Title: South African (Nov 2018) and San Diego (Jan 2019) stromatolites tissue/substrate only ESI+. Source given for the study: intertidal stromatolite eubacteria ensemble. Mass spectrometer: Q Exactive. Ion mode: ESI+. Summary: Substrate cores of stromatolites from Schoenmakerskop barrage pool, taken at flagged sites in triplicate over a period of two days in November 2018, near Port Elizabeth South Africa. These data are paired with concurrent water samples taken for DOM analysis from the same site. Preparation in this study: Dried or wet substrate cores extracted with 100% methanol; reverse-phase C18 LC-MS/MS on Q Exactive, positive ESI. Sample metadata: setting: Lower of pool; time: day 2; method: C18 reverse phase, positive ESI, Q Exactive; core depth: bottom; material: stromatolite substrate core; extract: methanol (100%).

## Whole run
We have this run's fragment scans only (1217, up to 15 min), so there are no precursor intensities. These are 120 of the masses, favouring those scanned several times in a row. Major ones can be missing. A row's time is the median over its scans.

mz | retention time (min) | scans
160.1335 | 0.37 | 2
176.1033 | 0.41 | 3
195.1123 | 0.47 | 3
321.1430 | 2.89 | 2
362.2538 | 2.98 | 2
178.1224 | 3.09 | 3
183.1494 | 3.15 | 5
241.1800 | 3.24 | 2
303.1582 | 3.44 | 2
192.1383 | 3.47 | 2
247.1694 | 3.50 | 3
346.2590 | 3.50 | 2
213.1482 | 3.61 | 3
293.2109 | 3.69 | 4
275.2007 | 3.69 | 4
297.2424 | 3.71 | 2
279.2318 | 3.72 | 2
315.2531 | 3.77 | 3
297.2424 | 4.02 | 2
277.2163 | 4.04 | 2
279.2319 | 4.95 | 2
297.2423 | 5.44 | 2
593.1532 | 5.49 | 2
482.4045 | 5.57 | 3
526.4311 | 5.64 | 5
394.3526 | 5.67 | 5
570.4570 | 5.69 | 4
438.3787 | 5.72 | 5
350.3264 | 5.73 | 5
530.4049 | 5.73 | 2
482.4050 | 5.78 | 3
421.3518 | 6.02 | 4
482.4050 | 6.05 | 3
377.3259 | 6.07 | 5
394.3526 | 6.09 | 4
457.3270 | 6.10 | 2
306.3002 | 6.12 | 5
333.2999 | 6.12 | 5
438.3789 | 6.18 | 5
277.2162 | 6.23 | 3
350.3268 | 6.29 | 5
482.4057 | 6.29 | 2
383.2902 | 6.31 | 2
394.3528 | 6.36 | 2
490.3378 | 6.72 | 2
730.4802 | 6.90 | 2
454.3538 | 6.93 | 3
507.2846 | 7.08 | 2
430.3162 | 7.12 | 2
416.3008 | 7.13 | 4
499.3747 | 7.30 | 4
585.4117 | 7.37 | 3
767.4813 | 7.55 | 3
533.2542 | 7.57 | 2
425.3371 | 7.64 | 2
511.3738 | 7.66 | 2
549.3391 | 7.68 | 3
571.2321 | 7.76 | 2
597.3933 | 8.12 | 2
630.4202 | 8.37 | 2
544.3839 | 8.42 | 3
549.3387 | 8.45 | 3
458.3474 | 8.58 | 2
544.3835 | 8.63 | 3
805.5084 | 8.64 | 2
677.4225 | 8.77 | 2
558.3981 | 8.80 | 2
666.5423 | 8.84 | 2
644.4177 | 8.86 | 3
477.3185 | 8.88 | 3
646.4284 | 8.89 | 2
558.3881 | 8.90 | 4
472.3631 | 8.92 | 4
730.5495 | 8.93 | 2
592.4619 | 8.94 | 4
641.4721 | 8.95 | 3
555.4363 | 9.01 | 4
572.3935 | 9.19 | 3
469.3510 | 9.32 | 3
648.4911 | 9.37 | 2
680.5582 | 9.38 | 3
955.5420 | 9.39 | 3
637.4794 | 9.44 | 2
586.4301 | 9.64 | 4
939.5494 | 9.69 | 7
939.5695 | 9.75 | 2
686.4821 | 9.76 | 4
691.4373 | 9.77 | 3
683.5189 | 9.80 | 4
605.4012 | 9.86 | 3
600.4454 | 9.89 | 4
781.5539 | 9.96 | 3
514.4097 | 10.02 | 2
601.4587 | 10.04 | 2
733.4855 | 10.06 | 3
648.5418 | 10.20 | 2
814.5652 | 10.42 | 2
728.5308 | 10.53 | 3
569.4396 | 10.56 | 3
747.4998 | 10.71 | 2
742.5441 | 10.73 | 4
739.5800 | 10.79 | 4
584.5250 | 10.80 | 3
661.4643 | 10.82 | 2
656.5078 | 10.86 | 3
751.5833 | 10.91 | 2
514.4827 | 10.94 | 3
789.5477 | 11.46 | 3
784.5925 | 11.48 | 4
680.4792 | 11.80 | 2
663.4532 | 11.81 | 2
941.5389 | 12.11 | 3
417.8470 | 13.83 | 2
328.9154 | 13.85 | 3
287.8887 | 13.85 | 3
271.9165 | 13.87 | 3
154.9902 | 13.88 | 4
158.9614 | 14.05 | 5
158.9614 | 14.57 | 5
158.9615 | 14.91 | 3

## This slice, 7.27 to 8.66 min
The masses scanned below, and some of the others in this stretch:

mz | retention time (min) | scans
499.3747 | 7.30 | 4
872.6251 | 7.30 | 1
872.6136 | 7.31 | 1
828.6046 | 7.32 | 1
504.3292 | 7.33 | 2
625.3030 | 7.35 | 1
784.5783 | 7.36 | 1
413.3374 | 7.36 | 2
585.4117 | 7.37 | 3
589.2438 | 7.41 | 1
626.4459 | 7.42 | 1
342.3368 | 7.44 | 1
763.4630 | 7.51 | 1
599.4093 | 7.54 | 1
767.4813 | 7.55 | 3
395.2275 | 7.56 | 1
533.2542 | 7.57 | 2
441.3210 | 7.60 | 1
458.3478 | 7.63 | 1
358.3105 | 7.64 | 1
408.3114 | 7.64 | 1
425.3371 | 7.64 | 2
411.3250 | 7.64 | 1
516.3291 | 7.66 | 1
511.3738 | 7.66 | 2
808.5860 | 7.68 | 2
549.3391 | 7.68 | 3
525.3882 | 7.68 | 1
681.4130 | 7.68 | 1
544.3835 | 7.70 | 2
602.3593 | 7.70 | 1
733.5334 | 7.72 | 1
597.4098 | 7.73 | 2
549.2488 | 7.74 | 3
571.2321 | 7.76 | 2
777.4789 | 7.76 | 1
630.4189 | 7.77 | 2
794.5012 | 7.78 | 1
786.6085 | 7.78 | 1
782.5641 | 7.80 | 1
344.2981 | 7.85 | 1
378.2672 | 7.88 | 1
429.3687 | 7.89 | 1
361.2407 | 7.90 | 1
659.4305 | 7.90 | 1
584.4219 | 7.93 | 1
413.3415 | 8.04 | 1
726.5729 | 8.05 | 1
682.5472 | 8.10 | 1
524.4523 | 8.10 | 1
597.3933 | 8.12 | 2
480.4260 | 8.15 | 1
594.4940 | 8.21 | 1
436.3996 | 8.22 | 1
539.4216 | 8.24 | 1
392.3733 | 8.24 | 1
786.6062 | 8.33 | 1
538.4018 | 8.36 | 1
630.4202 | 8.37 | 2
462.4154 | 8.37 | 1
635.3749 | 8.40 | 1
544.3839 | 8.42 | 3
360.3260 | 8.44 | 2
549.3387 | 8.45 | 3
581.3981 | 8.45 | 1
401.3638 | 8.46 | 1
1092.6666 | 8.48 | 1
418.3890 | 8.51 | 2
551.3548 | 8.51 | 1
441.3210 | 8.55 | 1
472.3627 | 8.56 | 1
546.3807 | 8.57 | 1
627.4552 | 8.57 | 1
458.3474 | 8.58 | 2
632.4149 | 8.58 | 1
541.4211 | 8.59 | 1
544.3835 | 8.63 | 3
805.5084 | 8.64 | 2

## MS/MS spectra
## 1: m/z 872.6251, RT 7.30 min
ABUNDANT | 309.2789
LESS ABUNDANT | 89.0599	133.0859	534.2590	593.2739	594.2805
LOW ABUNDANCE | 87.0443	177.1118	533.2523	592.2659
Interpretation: Ion C44H90NO15+, likely [M+NH4]+ of C44H86O15; structure open. Confidence 0.90.
Chance of each structure for C44H86O15 [M+NH4]+:
CCCCCCCCC=CCCCCCCCC(=O)OCCOCCOCCOCCOCCOCCOCCOCCOCCOCCOCCOCCOCCO (in silico) 0.20
not listed 0.80
Fragment ions:
309.2789 C20H37O2+
133.0859 C6H13O3+
89.0599 C4H9O2+

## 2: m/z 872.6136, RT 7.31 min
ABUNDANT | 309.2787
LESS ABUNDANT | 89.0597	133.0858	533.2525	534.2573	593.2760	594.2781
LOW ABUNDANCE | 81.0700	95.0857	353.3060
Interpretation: Small ions: 133.0858 C6H13O3+, 89.0597 C4H9O2+. Commonly read as 89.0597 (polyethylene glycol unit), though other structures fit. No formula scored well. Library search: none.

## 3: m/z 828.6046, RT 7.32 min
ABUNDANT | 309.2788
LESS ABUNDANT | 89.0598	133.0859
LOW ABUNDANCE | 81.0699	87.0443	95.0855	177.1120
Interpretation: [M+NH4]+ of C42H82O14; a weak lead is CCCCCCCCC=CCCCCCCCC(=O)OCCOCCOCCOCCOCCOCCOCCOCCOCCOCCOCCOCCO or something close to it. Confidence 0.68.
Fragment ions:
309.2788 C20H37O2+
133.0859 C6H13O3+
89.0598 C4H9O2+

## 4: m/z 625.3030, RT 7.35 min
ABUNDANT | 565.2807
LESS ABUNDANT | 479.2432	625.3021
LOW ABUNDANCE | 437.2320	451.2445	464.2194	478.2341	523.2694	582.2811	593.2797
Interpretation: Ion C36H41N4O6+, likely [M+H]+ of C36H40N4O6; structure open. Confidence 0.79.
Fragment ions:
625.3021 C36H41N4O6+ precursor
565.2807 C34H37N4O4+
523.2694 C32H35N4O3+
478.2341 C27H32N3O5+

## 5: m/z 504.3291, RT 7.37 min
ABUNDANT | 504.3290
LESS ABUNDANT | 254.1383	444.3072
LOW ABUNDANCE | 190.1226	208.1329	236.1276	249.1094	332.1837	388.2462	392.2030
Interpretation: Tentative composition C27H47NNaO6+. Confidence 0.61.
Fragment ions:
504.3290 C27H47NNaO6+ precursor
444.3072 C25H43NNaO4+
392.2030 C19H31NNaO6+
388.2462 C21H35NNaO4+
332.1837 C17H27NNaO4+
254.1383 C13H20NO4+
249.1094 C12H18NaO4+
236.1276 C13H18NO3+
208.1329 C12H18NO2+
190.1226 C12H16NO+

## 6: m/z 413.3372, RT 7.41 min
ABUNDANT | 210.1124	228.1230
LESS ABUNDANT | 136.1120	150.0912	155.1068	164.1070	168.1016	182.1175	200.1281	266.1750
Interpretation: Tentative composition C23H45N2O4+. Confidence 0.78.
Fragment ions:
228.1230 C11H18NO4+
210.1124 C11H16NO3+
200.1281 C10H18NO3+
182.1175 C10H16NO2+
168.1016 C9H14NO2+
164.1070 C10H14NO+
155.1068 C9H15O2+
150.0912 C9H12NO+
136.1120 C9H14N+

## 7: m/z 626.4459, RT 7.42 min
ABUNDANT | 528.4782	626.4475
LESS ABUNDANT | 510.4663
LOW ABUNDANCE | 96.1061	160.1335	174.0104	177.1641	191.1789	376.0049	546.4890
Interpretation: Neutral losses: SO3 to 546.4890. Small ions: 160.1335 C8H18NO2+. No formula scored well. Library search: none.

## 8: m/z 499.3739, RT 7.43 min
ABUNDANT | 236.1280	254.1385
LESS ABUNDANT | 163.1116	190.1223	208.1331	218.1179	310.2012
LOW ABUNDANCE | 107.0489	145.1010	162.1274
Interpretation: Tentative composition C27H51N2O6+. Confidence 0.61.
Fragment ions:
310.2012 C17H28NO4+
254.1385 C13H20NO4+
236.1280 C13H18NO3+
218.1179 C13H16NO2+
208.1331 C12H18NO2+
190.1223 C12H16NO+
163.1116 C11H15O+
162.1274 C11H16N+
145.1010 C11H13+
107.0489 C7H7O+

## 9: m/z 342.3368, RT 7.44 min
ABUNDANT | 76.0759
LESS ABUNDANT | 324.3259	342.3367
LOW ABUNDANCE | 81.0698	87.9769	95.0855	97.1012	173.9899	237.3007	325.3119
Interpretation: [M+H]+ of C21H43NO2; a weak lead is N-(2-hydroxypropyl)octadecanamide, CCCCCCCCCCCCCCCCCC(=O)NCC(C)O or something close to it. Confidence 0.57. Likely class: Fatty Acyls.
Fragment ions:
342.3367 C21H44NO2+ precursor
324.3259 C21H42NO+
76.0759 C3H10NO+

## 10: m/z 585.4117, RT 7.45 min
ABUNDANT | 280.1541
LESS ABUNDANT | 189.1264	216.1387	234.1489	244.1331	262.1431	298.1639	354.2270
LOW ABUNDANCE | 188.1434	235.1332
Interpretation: Tentative formulas, best first: C31H57N2O8+ 0.29. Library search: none.

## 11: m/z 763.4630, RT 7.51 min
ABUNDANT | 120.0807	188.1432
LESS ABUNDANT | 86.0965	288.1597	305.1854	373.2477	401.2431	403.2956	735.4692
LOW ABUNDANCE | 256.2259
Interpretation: Ion C43H63N4O8+, likely [M+H]+ of C43H62N4O8; structure open. Confidence 0.83.
Fragment ions:
735.4692 C42H63N4O7+
403.2956 C24H39N2O3+
401.2431 C23H33N2O4+
373.2477 C22H33N2O3+
305.1854 C17H25N2O3+
288.1597 C17H22NO3+
188.1432 C13H18N+
120.0807 C8H10N+
86.0965 C5H12N+

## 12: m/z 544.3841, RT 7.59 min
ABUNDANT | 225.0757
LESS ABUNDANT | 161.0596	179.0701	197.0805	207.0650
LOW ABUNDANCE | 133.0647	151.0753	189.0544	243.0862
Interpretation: Tentative composition C29H54NO8+. Another ion of the same compound would help confirm this. Confidence 0.74.
Fragment ions:
243.0862 C11H15O6+
225.0757 C11H13O5+
207.0650 C11H11O4+
197.0805 C10H13O4+
189.0544 C11H9O3+
179.0701 C10H11O3+
161.0596 C10H9O2+
151.0753 C9H11O2+
133.0647 C9H9O+

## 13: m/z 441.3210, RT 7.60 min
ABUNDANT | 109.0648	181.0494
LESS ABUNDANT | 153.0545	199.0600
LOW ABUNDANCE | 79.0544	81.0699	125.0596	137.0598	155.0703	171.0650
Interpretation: Tentative composition C25H45O6+. Confidence 0.59.
Chance of each structure for C25H44O6 [M+H]+:
3,4-bis(2-ethylhexoxycarbonyl)cyclohexane-1-carboxylic acid, CCCCC(CC)COC(=O)C1CCC(C(=O)O)CC1C(=O)OCC(CC)CCCC 0.09
3,5-bis(2-ethylhexoxycarbonyl)cyclohexane-1-carboxylic acid, CCCCC(CC)COC(=O)C1CC(C(=O)O)CC(C(=O)OCC(CC)CCCC)C1 0.05
2,5-bis(2-ethylhexoxycarbonyl)cyclohexane-1-carboxylic acid, CCCCC(CC)COC(=O)C1CCC(C(=O)OCC(CC)CCCC)C(C(=O)O)C1 0.05
CC(C)CCCCCOC(=O)C1CCC(C(=O)O)CC1C(=O)OCCCCCC(C)C 0.04
3,4-bis(octoxycarbonyl)cyclohexane-1-carboxylic acid, CCCCCCCCOC(=O)C1CCC(C(=O)O)CC1C(=O)OCCCCCCCC 0.03
not listed 0.74
Fragment ions:
199.0600 C9H11O5+
181.0494 C9H9O4+
153.0545 C8H9O3+
137.0598 C8H9O2+
109.0648 C7H9O+
81.0699 C6H9+
79.0544 C6H7+

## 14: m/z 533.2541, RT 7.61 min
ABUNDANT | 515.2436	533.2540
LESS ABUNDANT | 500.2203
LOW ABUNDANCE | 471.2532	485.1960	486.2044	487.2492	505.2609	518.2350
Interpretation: Ion C33H33N4O3+, likely [M+H]+ of C33H32N4O3; structure open. Confidence 0.81.
Fragment ions:
533.2540 C33H33N4O3+ precursor
515.2436 C33H31N4O2+
505.2609 C32H33N4O2+
500.2203 C32H28N4O2+•
487.2492 C32H31N4O+

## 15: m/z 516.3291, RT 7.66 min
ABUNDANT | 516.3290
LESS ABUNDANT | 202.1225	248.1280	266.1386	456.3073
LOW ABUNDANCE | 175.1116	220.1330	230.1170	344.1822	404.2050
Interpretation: Neutral losses: C2H4O2 to 456.3073. Tentative formulas, best first: C23H51NO9P+ 0.21. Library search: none.

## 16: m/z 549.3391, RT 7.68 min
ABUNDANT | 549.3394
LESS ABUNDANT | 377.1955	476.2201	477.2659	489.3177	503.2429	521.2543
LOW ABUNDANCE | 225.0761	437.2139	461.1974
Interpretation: Ion C29H50NaO8+, likely [M+Na]+ of C29H50O8; structure open.

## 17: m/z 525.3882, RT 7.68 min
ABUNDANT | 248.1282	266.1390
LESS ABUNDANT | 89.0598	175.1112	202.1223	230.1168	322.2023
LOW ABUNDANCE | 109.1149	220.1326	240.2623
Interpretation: Small ions: 89.0598 C4H9O2+. Commonly read as 89.0598 (polyethylene glycol unit), though other structures fit. Tentative formulas, best first: C29H53N2O6+ 0.17. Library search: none.

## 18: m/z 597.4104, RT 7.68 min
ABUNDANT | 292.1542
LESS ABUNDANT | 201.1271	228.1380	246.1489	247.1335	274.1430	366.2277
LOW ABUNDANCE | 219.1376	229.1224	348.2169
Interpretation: Tentative composition C32H57N2O8+. Confidence 0.53.
Fragment ions:
366.2277 C20H32NO5+
348.2169 C20H30NO4+
292.1542 C16H22NO4+
274.1430 C16H20NO3+
247.1335 C15H19O3+
246.1489 C15H20NO2+
229.1224 C15H17O2+
228.1380 C15H18NO+
219.1376 C14H19O2+
201.1271 C14H17O+

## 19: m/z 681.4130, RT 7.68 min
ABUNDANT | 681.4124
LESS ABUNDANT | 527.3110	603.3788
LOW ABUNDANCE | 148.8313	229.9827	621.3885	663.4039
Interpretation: [M+Na]+ of C42H58O6; probably Fucoxanthin, CC(=O)OC1CC(C)(C)C(=C=CC(C)=CC=CC(C)=CC=CC=C(C)C=CC=C(C)C(=O)CC23OC2(C)CC(O)CC3(C)C)C(C)(O)C1 or a near isomer. Confidence 0.78. Likely class: Prenol lipids.
Chance of each structure for C42H58O6 [M+Na]+:
Fucoxanthin, CC(=O)OC1CC(C)(C)C(=C=CC(C)=CC=CC(C)=CC=CC=C(C)C=CC=C(C)C(=O)CC23OC2(C)CC(O)CC3(C)C)C(C)(O)C1 0.44
CC(=O)OC1CC(C)(C)C2(C=CC(C)=CC=CC(C)=CC=CC=C(C)C=CC=C(C)C(=O)CC34OC3(C)CC(O)CC4(C)C)OC2(C)C1 0.05
CC(=O)OC1CC(C)(C)C(=CCC(C)=CC=CC(C)=CC=CC=C(C)C=CC=C(C)C(=O)CC23OC2(C)CC(O)CC32CC2)C(C)(O)C1 0.04
CC(=O)OC1CC(C)(C)C(=CCC(C)=CC=CC(C)=CC=CC=C(C)C=CC=C(C)C(=O)CC23OC2(C)CC(O)C2CC23C)C(C)(O)C1 0.04
CC(=O)OC1CC(C)(C)C(=CCC(C)=CC=CC(C)=CCCC=C(C)C=CC=C(C)C(=O)CC23OC2(C)CC(O)C2CC23C)C2(O)CC12 0.03
not listed 0.40
Fragment ions:
681.4124 C42H58NaO6+ precursor
663.4039 C42H56NaO5+
621.3885 C40H54NaO4+
603.3788 C40H52NaO3+
527.3110 C33H44NaO4+

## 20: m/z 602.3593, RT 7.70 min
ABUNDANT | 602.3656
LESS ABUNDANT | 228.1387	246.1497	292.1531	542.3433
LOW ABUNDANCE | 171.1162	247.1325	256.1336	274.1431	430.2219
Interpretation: Small ions: 171.1162 C13H15+. No formula scored well. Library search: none.

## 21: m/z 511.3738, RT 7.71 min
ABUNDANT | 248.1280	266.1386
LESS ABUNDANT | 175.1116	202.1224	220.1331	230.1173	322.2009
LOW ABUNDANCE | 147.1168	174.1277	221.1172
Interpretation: Tentative formulas, best first: C28H51N2O6+ 0.74. Assuming C28H51N2O6+: assigned ions: 322.2009 C18H28NO4+, 266.1386 C14H20NO4+, 248.1280 C14H18NO3+, 230.1173 C14H16NO2+, 221.1172 C13H17O3+, 220.1331 C13H18NO2+, 202.1224 C13H16NO+, 175.1116 C12H15O+, 174.1277 C12H16N+, 147.1168 C11H15+. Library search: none.

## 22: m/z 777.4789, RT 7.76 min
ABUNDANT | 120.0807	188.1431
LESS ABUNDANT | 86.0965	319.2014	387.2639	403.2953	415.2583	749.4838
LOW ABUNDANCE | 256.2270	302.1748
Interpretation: Ion C44H65N4O8+, likely [M+H]+ of C44H64N4O8; structure open. Confidence 0.81.
Fragment ions:
749.4838 C43H65N4O7+
415.2583 C24H35N2O4+
403.2953 C24H39N2O3+
387.2639 C23H35N2O3+
319.2014 C18H27N2O3+
302.1748 C18H24NO3+
256.2270 C15H30NO2+
188.1431 C13H18N+
120.0807 C8H10N+
86.0965 C5H12N+

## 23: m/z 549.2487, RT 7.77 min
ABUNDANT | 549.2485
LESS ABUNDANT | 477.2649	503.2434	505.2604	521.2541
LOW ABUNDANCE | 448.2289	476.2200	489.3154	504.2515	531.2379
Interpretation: Tentative composition C33H33N4O4+. Confidence 0.58.
Chance of each structure for C33H32N4O4 [M+H]+:
C=Cc1c(C)c2cc3nc4c5c6[nH]c(cc7nc(cc1[nH]2)C(C)=C7CC)c(C)c6C(=O)OC5(O)C(=O)CCC4C3C 0.09
C=CC1=C(C)c2cc3[nH]c(c4c5[nH]c(cc6nc(cc1n2)C(C)=C6CC)c(C)c5C(=O)OC4=O)C(CCC=O)C3C (in silico) 0.05
not listed 0.86
Fragment ions:
549.2485 C33H33N4O4+ precursor
531.2379 C33H31N4O3+
521.2541 C32H33N4O3+
505.2604 C32H33N4O2+
504.2515 C32H32N4O2+•
503.2434 C32H31N4O2+
477.2649 C31H33N4O+
448.2289 C31H30NO2+

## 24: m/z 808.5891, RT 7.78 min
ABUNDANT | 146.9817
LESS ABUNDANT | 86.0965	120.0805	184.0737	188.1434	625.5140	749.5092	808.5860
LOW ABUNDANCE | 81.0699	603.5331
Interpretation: Small ions: 120.0805 C8H10N+, 86.0965 C5H12N+, 81.0699 C6H9+. Commonly read as 120.0805 (phenylalanine immonium), though other structures fit. No formula scored well. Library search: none.

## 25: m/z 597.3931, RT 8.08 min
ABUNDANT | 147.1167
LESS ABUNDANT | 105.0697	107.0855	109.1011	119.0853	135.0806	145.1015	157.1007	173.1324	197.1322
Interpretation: Ion formula C40H53O4+; adduct and structure open. Confidence 1.00.
Fragment ions:
197.1322 C15H17+
173.1324 C13H17+
157.1007 C12H13+
147.1167 C11H15+
145.1015 C11H13+
135.0806 C9H11O+
119.0853 C9H11+
109.1011 C8H13+
107.0855 C8H11+
105.0697 C8H9+

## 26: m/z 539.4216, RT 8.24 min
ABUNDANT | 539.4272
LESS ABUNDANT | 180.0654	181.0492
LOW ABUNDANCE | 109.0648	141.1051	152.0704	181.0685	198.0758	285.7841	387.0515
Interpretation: Small ions: 152.0704 C8H10NO2+, 109.0648 C7H9O+. No formula scored well. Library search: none.

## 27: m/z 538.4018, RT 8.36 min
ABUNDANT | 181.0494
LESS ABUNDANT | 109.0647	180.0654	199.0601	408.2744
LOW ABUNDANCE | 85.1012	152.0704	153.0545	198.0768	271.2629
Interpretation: Small ions: 153.0545 C8H9O3+, 152.0704 C8H10NO2+, 109.0647 C7H9O+, 85.1012 C6H13+. No formula scored well. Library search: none.

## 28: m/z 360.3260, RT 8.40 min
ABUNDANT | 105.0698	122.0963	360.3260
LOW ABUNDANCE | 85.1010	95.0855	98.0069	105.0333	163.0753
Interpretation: Ion formula C24H42NO+; adduct and structure open. Confidence 1.00.
Fragment ions:
360.3260 C24H42NO+ precursor
122.0963 C8H12N+
105.0698 C8H9+

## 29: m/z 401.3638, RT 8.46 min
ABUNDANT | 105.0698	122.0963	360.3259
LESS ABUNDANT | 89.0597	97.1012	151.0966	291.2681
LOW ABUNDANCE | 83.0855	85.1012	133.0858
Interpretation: Tentative composition C24H49O4+. This scan alone may not settle the call.

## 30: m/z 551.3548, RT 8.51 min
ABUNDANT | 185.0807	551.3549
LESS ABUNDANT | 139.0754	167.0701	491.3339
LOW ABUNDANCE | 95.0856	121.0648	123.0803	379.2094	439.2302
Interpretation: Ion C29H52NaO8+, likely [M+Na]+ of C29H52O8; structure open. Confidence 0.85.
Fragment ions:
551.3549 C29H52NaO8+ precursor
491.3339 C27H48NaO6+
439.2302 C21H36NaO8+
379.2094 C19H32NaO6+
185.0807 C9H13O4+
167.0701 C9H11O3+
139.0754 C8H11O2+
123.0803 C8H11O+
121.0648 C8H9O+
95.0856 C7H11+

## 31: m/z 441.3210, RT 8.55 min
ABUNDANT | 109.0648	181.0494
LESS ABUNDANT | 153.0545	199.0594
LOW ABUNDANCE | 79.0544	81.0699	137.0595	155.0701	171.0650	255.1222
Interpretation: Tentative composition C25H45O6+. Confidence 0.59.
Chance of each structure for C25H44O6 [M+H]+:
3,4-bis(2-ethylhexoxycarbonyl)cyclohexane-1-carboxylic acid, CCCCC(CC)COC(=O)C1CCC(C(=O)O)CC1C(=O)OCC(CC)CCCC 0.09
3,5-bis(2-ethylhexoxycarbonyl)cyclohexane-1-carboxylic acid, CCCCC(CC)COC(=O)C1CC(C(=O)O)CC(C(=O)OCC(CC)CCCC)C1 0.05
2,5-bis(2-ethylhexoxycarbonyl)cyclohexane-1-carboxylic acid, CCCCC(CC)COC(=O)C1CCC(C(=O)OCC(CC)CCCC)C(C(=O)O)C1 0.05
CC(C)CCCCCOC(=O)C1CCC(C(=O)O)CC1C(=O)OCCCCCC(C)C 0.04
3,4-bis(octoxycarbonyl)cyclohexane-1-carboxylic acid, CCCCCCCCOC(=O)C1CCC(C(=O)O)CC1C(=O)OCCCCCCCC 0.03
not listed 0.74
Fragment ions:
255.1222 C13H19O5+
199.0594 C9H11O5+
181.0494 C9H9O4+
171.0650 C8H11O4+
155.0701 C8H11O3+
153.0545 C8H9O3+
137.0595 C8H9O2+
109.0648 C7H9O+
81.0699 C6H9+
79.0544 C6H7+

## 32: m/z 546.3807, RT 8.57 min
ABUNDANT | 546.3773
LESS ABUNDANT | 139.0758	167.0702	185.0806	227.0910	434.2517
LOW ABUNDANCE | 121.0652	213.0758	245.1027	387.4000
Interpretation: Small ions: 139.0758 C8H11O2+, 121.0652 C8H9O+. Tentative formulas, best first: C32H52NO6+ 0.20. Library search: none.

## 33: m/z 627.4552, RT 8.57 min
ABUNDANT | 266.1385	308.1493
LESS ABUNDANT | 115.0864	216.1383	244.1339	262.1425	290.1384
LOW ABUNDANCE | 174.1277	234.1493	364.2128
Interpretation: Small ions: 174.1277 C12H16N+, 115.0864 C5H11N2O+. No formula scored well. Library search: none.

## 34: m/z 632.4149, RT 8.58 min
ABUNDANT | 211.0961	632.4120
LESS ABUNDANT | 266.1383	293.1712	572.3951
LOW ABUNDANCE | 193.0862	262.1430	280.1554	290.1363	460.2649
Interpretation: Neutral losses: C2H4O2 to 572.3951. No formula scored well. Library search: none.

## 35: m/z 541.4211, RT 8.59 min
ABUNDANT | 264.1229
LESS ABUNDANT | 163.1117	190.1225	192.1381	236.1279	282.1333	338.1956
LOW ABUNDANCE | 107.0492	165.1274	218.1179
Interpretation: Tentative formulas, best first: C30H57N2O6+ 0.84. Assuming C30H57N2O6+: peaks explained: 282.1333 C14H20NO5+, 264.1229 C14H18NO4+, 236.1279 C13H18NO3+, 218.1179 C13H16NO2+, 192.1381 C12H18NO+, 190.1225 C12H16NO+, 165.1274 C11H17O+, 163.1117 C11H15O+, 107.0492 C7H7O+. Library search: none.

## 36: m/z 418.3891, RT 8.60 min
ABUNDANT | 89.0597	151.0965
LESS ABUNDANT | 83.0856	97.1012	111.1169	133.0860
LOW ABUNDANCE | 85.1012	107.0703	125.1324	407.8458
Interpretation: Ion C24H52NO4+, likely [M+NH4]+ of C24H48O4; structure open. Confidence 0.98.
Chance of each structure for C24H48O4 [M+NH4]+:
2-[2-[2-[(Z)-octadec-9-enoxy]ethoxy]ethoxy]ethanol, CCCCCCCCC=CCCCCCCCCOCCOCCOCCO 0.44
not listed 0.56
Fragment ions:
151.0965 C6H15O4+
125.1324 C9H17+
111.1169 C8H15+
107.0703 C4H11O3+
97.1012 C7H13+
85.1012 C6H13+
83.0856 C6H11+

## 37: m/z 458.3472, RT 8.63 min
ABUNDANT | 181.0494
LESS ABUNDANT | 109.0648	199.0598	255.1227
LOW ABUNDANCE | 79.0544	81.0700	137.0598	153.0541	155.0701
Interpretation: Ion formula C25H48NO6+; adduct and structure open. Confidence 0.94.
Fragment ions:
199.0598 C9H11O5+
181.0494 C9H9O4+
153.0541 C8H9O3+
137.0598 C8H9O2+
109.0648 C7H9O+

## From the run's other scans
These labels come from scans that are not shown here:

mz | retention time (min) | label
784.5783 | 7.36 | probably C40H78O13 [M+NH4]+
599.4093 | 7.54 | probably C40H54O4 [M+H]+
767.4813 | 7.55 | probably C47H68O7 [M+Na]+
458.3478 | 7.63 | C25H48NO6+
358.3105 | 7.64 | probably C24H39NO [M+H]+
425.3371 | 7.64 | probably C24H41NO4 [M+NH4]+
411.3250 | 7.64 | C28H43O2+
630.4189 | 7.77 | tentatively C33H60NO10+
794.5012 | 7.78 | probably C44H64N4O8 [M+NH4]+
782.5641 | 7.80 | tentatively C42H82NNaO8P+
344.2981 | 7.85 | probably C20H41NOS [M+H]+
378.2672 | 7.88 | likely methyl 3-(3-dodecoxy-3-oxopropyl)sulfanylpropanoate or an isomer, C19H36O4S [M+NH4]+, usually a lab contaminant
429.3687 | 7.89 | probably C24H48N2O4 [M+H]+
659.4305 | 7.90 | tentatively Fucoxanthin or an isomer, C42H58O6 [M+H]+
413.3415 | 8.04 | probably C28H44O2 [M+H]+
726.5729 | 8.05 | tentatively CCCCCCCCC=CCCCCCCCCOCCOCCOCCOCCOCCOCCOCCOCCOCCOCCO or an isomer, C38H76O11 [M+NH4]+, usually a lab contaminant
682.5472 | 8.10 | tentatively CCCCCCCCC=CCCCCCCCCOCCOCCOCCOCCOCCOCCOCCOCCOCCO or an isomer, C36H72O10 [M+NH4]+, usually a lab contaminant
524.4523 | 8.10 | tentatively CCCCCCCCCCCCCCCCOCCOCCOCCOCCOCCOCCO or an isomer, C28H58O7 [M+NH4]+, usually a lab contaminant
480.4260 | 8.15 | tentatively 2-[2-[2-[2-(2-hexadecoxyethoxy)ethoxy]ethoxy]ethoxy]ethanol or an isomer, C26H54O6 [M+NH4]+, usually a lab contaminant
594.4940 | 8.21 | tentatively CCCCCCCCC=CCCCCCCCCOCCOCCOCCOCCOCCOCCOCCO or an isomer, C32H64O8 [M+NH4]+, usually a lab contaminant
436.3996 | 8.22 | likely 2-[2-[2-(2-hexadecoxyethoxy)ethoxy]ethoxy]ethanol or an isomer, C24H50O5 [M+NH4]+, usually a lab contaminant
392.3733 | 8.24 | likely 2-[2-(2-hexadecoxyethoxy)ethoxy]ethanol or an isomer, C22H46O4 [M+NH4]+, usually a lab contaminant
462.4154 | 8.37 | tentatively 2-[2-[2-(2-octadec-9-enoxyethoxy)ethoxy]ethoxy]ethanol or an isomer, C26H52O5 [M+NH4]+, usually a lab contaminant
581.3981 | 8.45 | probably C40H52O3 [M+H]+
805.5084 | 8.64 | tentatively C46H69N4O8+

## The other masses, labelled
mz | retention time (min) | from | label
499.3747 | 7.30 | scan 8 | tentatively C27H51N2O6+
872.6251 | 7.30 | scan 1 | probably C44H86O15 [M+NH4]+
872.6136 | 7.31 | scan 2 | no label
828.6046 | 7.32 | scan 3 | tentatively CCCCCCCCC=CCCCCCCCC(=O)OCCOCCOCCOCCOCCOCCOCCOCCOCCOCCOCCOCCO or an isomer, C42H82O14 [M+NH4]+, usually a lab contaminant
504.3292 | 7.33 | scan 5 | tentatively C27H47NNaO6+
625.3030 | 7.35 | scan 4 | probably C36H40N4O6 [M+H]+
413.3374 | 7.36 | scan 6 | tentatively C23H45N2O4+
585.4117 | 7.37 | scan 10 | no label
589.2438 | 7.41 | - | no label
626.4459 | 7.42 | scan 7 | no label
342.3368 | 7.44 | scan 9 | tentatively N-(2-hydroxypropyl)octadecanamide or an isomer, C21H43NO2 [M+H]+
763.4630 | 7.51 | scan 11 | probably C43H62N4O8 [M+H]+
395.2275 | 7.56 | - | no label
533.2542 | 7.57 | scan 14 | probably C33H32N4O3 [M+H]+
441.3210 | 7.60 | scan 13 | tentatively C25H45O6+
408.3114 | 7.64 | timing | probably [M+H]+ of the molecule that gives 425.3371 (C24H41NO4)
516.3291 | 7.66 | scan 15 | no label
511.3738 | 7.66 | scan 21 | no label
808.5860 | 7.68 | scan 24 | no label
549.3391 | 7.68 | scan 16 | probably C29H50O8 [M+Na]+
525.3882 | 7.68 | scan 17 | no label
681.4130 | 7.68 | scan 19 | likely Fucoxanthin or an isomer, C42H58O6 [M+Na]+
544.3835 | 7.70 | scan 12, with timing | probably [M+NH4]+ of the molecule that gives 549.3391 (C29H50O8)
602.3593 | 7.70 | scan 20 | no label
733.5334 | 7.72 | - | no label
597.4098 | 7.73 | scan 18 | tentatively C32H57N2O8+
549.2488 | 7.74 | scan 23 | tentatively C33H33N4O4+
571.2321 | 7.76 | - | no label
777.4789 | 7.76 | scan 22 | probably C44H64N4O8 [M+H]+
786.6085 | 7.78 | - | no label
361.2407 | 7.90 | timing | probably [M+H]+ of the molecule that gives 378.2672 (C19H36O4S), usually a lab contaminant
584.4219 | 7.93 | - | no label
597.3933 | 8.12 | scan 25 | C40H53O4+
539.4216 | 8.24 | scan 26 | no label
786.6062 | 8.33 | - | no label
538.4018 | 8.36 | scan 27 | no label
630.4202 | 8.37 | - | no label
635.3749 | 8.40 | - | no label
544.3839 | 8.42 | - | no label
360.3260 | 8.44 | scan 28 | C24H42NO+
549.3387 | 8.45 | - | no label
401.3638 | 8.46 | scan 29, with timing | probably [M+H]+ of the molecule that gives 418.3890 (C24H48O4), in a PEG-type series, so probably a contaminant
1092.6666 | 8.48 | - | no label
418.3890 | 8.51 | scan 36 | probably C24H48O4 [M+NH4]+, in a PEG-type series, so probably a contaminant
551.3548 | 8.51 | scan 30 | probably C29H52O8 [M+Na]+
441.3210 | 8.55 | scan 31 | tentatively C25H45O6+
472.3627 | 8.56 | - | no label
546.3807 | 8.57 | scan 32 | no label
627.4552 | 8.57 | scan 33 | no label
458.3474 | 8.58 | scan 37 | C25H48NO6+
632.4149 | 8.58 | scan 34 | no label
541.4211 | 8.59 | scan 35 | no label
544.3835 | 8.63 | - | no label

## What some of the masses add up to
- At 7.64 min, 2 masses probably come from one molecule, C24H41NO4: 425.3371 [M+NH4]+ and 408.3114 [M+H]+.
- At 7.68 min, 2 masses probably come from one molecule, C29H50O8: 549.3391 [M+Na]+ and 544.3835 [M+NH4]+.
- At 7.88 min, 2 masses probably come from one molecule, likely methyl 3-(3-dodecoxy-3-oxopropyl)sulfanylpropanoate or an isomer (C19H36O4S), usually a lab contaminant: 378.2672 [M+NH4]+ and 361.2407 [M+H]+.
- At 8.51 min, 2 masses probably come from one molecule, C24H48O4, in a PEG-type series, so probably a contaminant: 418.3890 [M+NH4]+ and 401.3638 [M+H]+.